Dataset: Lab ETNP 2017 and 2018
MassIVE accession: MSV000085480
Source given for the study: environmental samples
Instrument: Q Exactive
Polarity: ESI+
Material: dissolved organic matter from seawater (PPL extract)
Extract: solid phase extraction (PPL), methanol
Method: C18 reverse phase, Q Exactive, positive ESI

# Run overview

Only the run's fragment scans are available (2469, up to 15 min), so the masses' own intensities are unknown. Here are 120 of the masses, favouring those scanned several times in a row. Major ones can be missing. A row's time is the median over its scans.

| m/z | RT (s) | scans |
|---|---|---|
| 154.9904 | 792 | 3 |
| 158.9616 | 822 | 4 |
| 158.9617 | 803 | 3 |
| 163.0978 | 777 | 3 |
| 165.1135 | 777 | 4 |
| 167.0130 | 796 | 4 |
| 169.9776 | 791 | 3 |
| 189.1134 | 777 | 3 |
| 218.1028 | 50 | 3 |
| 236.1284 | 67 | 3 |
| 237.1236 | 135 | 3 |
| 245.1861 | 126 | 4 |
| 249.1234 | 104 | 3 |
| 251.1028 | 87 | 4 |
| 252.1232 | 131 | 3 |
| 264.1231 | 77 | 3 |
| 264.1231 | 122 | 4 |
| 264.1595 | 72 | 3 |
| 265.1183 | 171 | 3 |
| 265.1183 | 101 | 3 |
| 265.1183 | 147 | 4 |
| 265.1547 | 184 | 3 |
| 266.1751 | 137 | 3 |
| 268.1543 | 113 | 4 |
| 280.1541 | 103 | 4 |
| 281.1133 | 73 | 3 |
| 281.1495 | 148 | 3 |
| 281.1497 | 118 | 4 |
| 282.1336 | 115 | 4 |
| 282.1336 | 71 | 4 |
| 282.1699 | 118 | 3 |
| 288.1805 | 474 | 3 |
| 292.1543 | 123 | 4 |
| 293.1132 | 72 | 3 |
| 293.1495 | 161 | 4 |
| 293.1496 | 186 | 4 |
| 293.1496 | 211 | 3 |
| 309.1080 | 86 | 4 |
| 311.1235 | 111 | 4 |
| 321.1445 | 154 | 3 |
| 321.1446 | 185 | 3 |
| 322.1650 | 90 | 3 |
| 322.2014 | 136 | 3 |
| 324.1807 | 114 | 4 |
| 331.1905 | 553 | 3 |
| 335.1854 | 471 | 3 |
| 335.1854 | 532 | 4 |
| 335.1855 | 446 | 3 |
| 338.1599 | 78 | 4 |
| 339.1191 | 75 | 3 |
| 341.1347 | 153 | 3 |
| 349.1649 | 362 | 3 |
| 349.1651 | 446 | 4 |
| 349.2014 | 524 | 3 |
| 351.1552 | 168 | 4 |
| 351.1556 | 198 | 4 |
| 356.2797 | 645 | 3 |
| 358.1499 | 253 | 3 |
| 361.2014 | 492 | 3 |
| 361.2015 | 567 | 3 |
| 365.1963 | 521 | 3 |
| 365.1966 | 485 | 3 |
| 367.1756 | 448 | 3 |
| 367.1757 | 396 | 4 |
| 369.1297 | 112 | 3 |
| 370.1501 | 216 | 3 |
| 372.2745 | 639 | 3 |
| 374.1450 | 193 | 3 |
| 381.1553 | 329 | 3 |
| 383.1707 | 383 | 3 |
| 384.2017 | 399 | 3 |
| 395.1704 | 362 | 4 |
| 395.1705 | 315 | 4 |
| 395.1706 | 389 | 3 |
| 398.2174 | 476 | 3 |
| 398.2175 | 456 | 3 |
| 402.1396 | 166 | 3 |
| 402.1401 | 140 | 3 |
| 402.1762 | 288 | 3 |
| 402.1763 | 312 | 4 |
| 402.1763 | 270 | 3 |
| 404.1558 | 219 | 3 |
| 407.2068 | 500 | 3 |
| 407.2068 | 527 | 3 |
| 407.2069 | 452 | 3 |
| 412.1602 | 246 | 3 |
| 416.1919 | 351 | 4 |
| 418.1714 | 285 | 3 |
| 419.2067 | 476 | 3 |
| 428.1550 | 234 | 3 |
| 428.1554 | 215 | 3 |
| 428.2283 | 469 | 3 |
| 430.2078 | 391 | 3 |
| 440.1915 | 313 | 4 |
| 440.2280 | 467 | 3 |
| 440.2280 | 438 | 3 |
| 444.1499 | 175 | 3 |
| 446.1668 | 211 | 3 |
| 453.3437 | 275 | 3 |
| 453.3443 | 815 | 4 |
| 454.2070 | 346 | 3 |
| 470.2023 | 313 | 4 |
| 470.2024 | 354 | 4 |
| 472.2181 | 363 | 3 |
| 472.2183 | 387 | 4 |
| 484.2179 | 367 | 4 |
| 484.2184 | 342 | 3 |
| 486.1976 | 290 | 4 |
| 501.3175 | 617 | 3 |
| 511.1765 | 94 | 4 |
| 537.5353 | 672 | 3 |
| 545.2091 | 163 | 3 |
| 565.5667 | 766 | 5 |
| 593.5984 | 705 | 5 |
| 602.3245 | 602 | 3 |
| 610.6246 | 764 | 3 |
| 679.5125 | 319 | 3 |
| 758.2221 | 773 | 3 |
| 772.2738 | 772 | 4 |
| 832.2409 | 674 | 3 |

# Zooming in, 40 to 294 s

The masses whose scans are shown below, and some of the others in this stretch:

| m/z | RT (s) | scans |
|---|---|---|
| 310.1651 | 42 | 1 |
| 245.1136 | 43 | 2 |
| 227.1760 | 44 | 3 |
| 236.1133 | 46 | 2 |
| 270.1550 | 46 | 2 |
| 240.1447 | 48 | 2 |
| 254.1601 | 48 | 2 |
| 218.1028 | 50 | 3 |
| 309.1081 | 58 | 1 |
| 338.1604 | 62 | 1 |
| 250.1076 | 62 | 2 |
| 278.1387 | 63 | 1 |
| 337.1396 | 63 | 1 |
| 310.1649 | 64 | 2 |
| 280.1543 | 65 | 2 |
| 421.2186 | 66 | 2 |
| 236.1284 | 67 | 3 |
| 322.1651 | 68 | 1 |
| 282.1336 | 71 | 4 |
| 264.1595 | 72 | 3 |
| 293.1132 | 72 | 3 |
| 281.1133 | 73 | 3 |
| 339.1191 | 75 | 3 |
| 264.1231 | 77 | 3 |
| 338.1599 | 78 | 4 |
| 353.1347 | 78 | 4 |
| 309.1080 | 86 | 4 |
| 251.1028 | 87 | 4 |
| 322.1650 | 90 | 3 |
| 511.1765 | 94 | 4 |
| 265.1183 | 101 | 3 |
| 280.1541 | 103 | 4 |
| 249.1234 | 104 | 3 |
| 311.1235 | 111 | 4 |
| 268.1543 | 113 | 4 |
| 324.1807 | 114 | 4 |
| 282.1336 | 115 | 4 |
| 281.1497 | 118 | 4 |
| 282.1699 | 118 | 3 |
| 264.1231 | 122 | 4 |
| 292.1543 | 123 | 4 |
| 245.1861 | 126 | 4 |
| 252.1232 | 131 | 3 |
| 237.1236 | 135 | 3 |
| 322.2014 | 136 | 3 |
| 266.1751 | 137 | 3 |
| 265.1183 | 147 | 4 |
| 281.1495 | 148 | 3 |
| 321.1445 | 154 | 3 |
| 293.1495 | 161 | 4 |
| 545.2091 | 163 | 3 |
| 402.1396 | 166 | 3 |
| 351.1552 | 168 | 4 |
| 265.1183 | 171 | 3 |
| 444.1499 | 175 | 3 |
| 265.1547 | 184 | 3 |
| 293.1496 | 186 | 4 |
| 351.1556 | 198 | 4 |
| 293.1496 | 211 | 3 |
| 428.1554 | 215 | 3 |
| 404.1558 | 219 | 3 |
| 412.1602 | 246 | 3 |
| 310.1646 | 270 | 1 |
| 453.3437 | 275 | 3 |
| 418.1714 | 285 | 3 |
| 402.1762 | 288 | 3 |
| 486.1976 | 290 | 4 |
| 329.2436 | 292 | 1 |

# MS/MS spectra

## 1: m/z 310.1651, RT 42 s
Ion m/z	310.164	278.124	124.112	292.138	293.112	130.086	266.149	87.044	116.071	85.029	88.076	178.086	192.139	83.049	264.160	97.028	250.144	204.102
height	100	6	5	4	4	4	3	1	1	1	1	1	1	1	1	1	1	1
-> Best ion formula, uncertain: C16H24NO5+.

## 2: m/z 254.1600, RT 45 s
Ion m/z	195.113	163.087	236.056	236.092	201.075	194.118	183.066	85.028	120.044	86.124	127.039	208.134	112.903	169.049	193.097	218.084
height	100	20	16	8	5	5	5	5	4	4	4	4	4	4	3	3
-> Best ion formula, uncertain: C10H24NO6+. This ion alone may not settle the call.

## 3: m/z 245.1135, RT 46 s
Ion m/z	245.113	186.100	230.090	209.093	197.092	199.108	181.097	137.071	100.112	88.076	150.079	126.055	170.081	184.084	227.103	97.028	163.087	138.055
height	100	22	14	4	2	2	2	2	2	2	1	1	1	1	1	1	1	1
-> [M+H]+ of C10H16N2O5, probably Palythine, COC1=C(NCC(=O)O)CC(O)(CO)CC1=N. Likely class: Carboxylic acids and derivatives.
Ranked candidates for C10H16N2O5 [M+H]+: Palythine, COC1=C(NCC(=O)O)CC(O)(CO)CC1=N, p=0.78; other, p=0.22

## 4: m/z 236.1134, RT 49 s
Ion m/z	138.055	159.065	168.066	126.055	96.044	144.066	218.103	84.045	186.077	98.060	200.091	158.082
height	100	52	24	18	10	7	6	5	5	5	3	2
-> Likely formula C9H17NO6 ([M+H]+, ion C9H18NO6+).

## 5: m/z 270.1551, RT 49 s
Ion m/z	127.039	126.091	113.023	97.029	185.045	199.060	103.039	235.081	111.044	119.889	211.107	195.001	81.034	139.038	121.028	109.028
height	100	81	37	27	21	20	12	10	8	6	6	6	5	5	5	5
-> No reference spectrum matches. No confident formula.

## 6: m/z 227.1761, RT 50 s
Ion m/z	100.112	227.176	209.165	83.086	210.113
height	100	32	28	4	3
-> Likely formula C12H22N2O2 ([M+H]+, ion C12H23N2O2+).
Ranked candidates for C12H22N2O2 [M+H]+: 1,8-diazacyclotetradecane-2,7-dione, O=C1CCCCC(=O)NCCCCCCN1, p=0.57; other, p=0.43

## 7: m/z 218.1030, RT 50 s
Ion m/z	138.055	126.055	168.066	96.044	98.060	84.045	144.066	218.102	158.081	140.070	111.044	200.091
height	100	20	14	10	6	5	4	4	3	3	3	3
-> Elutes with scan 4, and together they fit one molecule, C9H17NO6, as [M+H]+ there and [M+H-H2O]+ here. [M+H-H2O]+ of C9H17NO6; a weak lead is COC1C(CO)OC(O)C(NC(C)=O)C1O or something close to it. Likely class: Organooxygen compounds.
Ranked candidates for C9H17NO6 [M+H-H2O]+: COC1C(CO)OC(O)C(NC(C)=O)C1O, p=0.16; COC1C(O)C(CO)OC(O)C1NC(C)=O, p=0.16; COCC1OC(O)C(NC(C)=O)C(O)C1O, p=0.09; Methyl 2-acetamido-2-deoxy-glucopyranoside, COC1OC(CO)C(O)C(O)C1NC(C)=O, p=0.07; other, p=0.52

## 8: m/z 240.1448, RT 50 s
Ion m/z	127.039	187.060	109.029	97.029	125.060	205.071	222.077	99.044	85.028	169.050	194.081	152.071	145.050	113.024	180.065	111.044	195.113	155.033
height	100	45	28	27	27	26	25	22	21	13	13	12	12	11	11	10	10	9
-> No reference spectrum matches. No confident formula.

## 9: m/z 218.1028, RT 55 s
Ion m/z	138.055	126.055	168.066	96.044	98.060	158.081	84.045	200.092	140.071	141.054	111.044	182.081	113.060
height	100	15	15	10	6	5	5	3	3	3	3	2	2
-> Comes out with scan 4, and the two masses fit one molecule, C9H17NO6, as [M+H]+ there and [M+H-H2O]+ here. [M+H-H2O]+ of C9H17NO6; a weak lead is COC1C(CO)OC(O)C(NC(C)=O)C1O or something close to it. Likely class: Organooxygen compounds.
Ranked candidates for C9H17NO6 [M+H-H2O]+: COC1C(CO)OC(O)C(NC(C)=O)C1O, p=0.16; COC1C(O)C(CO)OC(O)C1NC(C)=O, p=0.16; COCC1OC(O)C(NC(C)=O)C(O)C1O, p=0.09; Methyl 2-acetamido-2-deoxy-glucopyranoside, COC1OC(CO)C(O)C(O)C1NC(C)=O, p=0.07; other, p=0.52

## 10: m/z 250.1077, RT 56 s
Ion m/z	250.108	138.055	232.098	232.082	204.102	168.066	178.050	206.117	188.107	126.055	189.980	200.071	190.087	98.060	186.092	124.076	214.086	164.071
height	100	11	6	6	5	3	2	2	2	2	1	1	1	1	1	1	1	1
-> Likely formula C13H15NO4 ([M+H]+, ion C13H16NO4+).

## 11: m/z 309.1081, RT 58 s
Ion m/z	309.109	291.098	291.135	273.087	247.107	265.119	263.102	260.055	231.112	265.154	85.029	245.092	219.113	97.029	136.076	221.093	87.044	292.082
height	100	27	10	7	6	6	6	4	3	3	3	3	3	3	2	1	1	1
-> Likely formula C14H16N2O6 ([M+H]+, ion C14H17N2O6+).
Ranked candidates for C14H16N2O6 [M+H]+: Indicaxanthin, O=C([O-])C1=CC(=CC=[N+]2CCCC2C(=O)O)CC(C(=O)O)N1, p=0.10; other, p=0.90

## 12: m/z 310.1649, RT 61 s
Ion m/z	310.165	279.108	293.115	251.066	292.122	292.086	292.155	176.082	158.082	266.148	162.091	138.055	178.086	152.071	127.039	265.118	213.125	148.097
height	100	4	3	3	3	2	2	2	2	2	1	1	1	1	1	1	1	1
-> Best ion formula, uncertain: C16H24NO5+. A better scan would help confirm this.

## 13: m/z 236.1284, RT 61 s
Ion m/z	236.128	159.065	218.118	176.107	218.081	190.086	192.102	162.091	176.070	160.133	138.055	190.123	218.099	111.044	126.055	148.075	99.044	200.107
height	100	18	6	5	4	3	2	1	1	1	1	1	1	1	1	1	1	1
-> Best ion formula, uncertain: C13H18NO3+.

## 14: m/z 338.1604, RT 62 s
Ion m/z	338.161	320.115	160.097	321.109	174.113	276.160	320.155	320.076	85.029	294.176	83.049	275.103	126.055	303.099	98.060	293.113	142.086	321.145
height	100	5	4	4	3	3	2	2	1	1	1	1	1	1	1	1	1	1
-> Best ion formula, uncertain: C17H24NO6+. A better scan would help confirm this.

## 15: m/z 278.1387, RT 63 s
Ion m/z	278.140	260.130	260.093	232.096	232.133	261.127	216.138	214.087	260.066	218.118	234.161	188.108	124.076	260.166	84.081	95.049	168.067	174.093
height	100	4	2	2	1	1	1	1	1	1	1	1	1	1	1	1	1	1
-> Ion formula C15H20NO4+; adduct and structure open.

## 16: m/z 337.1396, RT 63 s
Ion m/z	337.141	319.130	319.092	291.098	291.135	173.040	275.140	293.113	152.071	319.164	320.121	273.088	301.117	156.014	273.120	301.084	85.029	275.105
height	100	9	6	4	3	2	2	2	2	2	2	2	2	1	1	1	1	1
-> Best ion formula, uncertain: C16H21N2O6+.

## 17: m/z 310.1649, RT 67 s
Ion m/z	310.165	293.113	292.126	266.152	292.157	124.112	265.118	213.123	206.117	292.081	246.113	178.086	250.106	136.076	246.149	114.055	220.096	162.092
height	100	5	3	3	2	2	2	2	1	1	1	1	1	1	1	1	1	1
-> Ion formula C16H24NO5+; adduct and structure open. This ion alone may not settle the call.

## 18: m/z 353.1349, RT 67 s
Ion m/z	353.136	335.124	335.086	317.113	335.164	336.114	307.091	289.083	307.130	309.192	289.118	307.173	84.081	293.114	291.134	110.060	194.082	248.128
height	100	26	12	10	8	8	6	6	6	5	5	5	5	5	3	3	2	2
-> Best ion formula, uncertain: C16H21N2O7+. A better scan would help confirm this.

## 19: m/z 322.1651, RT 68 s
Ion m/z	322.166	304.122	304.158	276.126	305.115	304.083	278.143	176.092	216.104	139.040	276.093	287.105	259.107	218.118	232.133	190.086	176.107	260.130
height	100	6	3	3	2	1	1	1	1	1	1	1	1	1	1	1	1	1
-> Best ion formula, uncertain: C17H24NO5+. A better scan would help confirm this.

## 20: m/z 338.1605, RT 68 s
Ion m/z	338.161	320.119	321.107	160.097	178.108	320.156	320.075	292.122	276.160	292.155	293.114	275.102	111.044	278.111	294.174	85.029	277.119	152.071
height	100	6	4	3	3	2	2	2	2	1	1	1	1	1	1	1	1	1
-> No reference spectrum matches. No confident formula. Precursor loses CH2O2 to 292.155. By mass alone: 160.097 C7H14NO3+, 152.071 C8H10NO2+, 111.044 C6H7O2+, 85.029 C4H5O2+.

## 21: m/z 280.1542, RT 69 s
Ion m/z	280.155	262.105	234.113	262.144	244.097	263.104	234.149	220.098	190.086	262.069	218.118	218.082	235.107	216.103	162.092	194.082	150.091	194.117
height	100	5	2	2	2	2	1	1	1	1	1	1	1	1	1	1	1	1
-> Ion formula C15H22NO4+; adduct and structure open.

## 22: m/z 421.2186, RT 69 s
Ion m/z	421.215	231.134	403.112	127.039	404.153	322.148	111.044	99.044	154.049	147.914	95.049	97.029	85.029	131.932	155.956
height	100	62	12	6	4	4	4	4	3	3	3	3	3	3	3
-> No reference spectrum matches. Ranked ion formulas (unconfirmed): C18H33N2O9+ 0.31. By mass alone: 127.039 C6H7O3+, 111.044 C6H7O2+, 99.044 C5H7O2+.

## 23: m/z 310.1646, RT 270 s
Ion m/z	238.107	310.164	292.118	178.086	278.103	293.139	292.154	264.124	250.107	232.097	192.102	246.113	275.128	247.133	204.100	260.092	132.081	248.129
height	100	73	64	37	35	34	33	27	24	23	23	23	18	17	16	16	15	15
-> Best ion formula, uncertain: C16H24NO5+.

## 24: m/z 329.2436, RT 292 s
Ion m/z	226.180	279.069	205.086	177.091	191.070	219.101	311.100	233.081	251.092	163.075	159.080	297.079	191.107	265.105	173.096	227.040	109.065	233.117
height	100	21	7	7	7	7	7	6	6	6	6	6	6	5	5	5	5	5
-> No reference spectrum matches. Ranked ion formulas (unconfirmed): C17H33N2O4+ 0.14.

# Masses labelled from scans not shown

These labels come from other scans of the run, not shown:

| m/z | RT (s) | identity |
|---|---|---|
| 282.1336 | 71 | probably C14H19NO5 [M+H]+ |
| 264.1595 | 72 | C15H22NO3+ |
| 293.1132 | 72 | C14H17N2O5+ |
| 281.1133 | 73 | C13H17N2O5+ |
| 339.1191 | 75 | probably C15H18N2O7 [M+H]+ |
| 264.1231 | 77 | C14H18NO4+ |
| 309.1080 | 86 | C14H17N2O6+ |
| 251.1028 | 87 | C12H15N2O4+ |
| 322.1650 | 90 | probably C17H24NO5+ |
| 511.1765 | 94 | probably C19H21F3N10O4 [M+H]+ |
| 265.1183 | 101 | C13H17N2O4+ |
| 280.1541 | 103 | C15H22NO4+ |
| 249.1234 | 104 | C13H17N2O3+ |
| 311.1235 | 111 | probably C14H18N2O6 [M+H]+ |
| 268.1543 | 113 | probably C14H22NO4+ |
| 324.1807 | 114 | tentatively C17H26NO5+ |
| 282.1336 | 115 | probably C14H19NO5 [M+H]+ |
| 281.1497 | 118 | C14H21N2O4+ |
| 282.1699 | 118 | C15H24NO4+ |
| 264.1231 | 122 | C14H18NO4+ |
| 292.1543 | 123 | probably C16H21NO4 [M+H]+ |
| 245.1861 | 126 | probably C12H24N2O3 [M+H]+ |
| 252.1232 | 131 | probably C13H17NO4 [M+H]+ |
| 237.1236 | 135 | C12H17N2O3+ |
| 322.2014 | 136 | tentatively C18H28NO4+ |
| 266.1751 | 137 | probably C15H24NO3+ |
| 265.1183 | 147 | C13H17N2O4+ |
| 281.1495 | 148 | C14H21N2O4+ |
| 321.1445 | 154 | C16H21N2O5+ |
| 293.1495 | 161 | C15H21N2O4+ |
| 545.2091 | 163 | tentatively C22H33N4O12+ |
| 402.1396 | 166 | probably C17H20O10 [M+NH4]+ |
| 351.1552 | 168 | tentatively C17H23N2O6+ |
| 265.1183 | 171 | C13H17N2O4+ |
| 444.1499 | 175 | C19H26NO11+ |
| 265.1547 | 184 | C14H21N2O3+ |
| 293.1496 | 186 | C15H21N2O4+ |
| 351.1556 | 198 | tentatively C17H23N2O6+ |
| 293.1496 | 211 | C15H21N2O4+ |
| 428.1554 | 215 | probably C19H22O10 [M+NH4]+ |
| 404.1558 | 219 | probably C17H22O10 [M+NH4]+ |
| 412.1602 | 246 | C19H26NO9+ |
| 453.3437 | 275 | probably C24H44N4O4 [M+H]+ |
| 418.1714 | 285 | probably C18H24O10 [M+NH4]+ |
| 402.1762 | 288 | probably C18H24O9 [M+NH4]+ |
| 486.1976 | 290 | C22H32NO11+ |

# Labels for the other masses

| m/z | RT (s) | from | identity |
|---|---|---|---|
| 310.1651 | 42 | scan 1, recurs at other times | tentatively C16H24NO5+ (perhaps background, or a peak's tail) |
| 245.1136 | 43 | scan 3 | likely Palythine, C10H16N2O5 [M+H]+ |
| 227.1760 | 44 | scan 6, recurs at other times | probably C12H22N2O2 [M+H]+ (perhaps background, or a peak's tail) |
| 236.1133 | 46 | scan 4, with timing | probably [M+H]+ of the molecule that gives 218.1028 (tentatively COC1C(CO)OC(O)C(NC(C)=O)C1O or an isomer) |
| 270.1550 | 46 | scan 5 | unknown |
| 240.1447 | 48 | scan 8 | unknown |
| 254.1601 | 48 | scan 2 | tentatively C10H24NO6+ |
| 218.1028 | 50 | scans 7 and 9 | tentatively COC1C(CO)OC(O)C(NC(C)=O)C1O or an isomer, C9H17NO6 [M+H-H2O]+ |
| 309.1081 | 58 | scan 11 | probably C14H16N2O6 [M+H]+ |
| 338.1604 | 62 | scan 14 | tentatively C17H24NO6+ |
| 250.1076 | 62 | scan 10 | probably C13H15NO4 [M+H]+ |
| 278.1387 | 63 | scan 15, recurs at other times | probably C15H20NO4+ (perhaps background, or a peak's tail) |
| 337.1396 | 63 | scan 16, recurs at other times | tentatively C16H21N2O6+ (perhaps background, or a peak's tail) |
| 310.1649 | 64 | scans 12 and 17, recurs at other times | tentatively C16H24NO5+ (perhaps background, or a peak's tail) |
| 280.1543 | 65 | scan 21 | C15H22NO4+ |
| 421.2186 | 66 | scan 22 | unknown |
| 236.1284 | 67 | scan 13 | tentatively C13H18NO3+ |
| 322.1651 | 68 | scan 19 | tentatively C17H24NO5+ |
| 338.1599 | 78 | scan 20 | unknown |
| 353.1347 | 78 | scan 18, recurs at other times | tentatively C16H21N2O7+ (perhaps background, or a peak's tail) |
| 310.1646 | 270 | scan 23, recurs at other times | tentatively C16H24NO5+ (perhaps background, or a peak's tail) |
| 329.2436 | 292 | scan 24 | unknown |

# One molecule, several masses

- At 50 s, 2 masses probably come from one molecule, tentatively COC1C(CO)OC(O)C(NC(C)=O)C1O or an isomer (C9H17NO6): 218.1028 [M+H-H2O]+ and 236.1133 [M+H]+.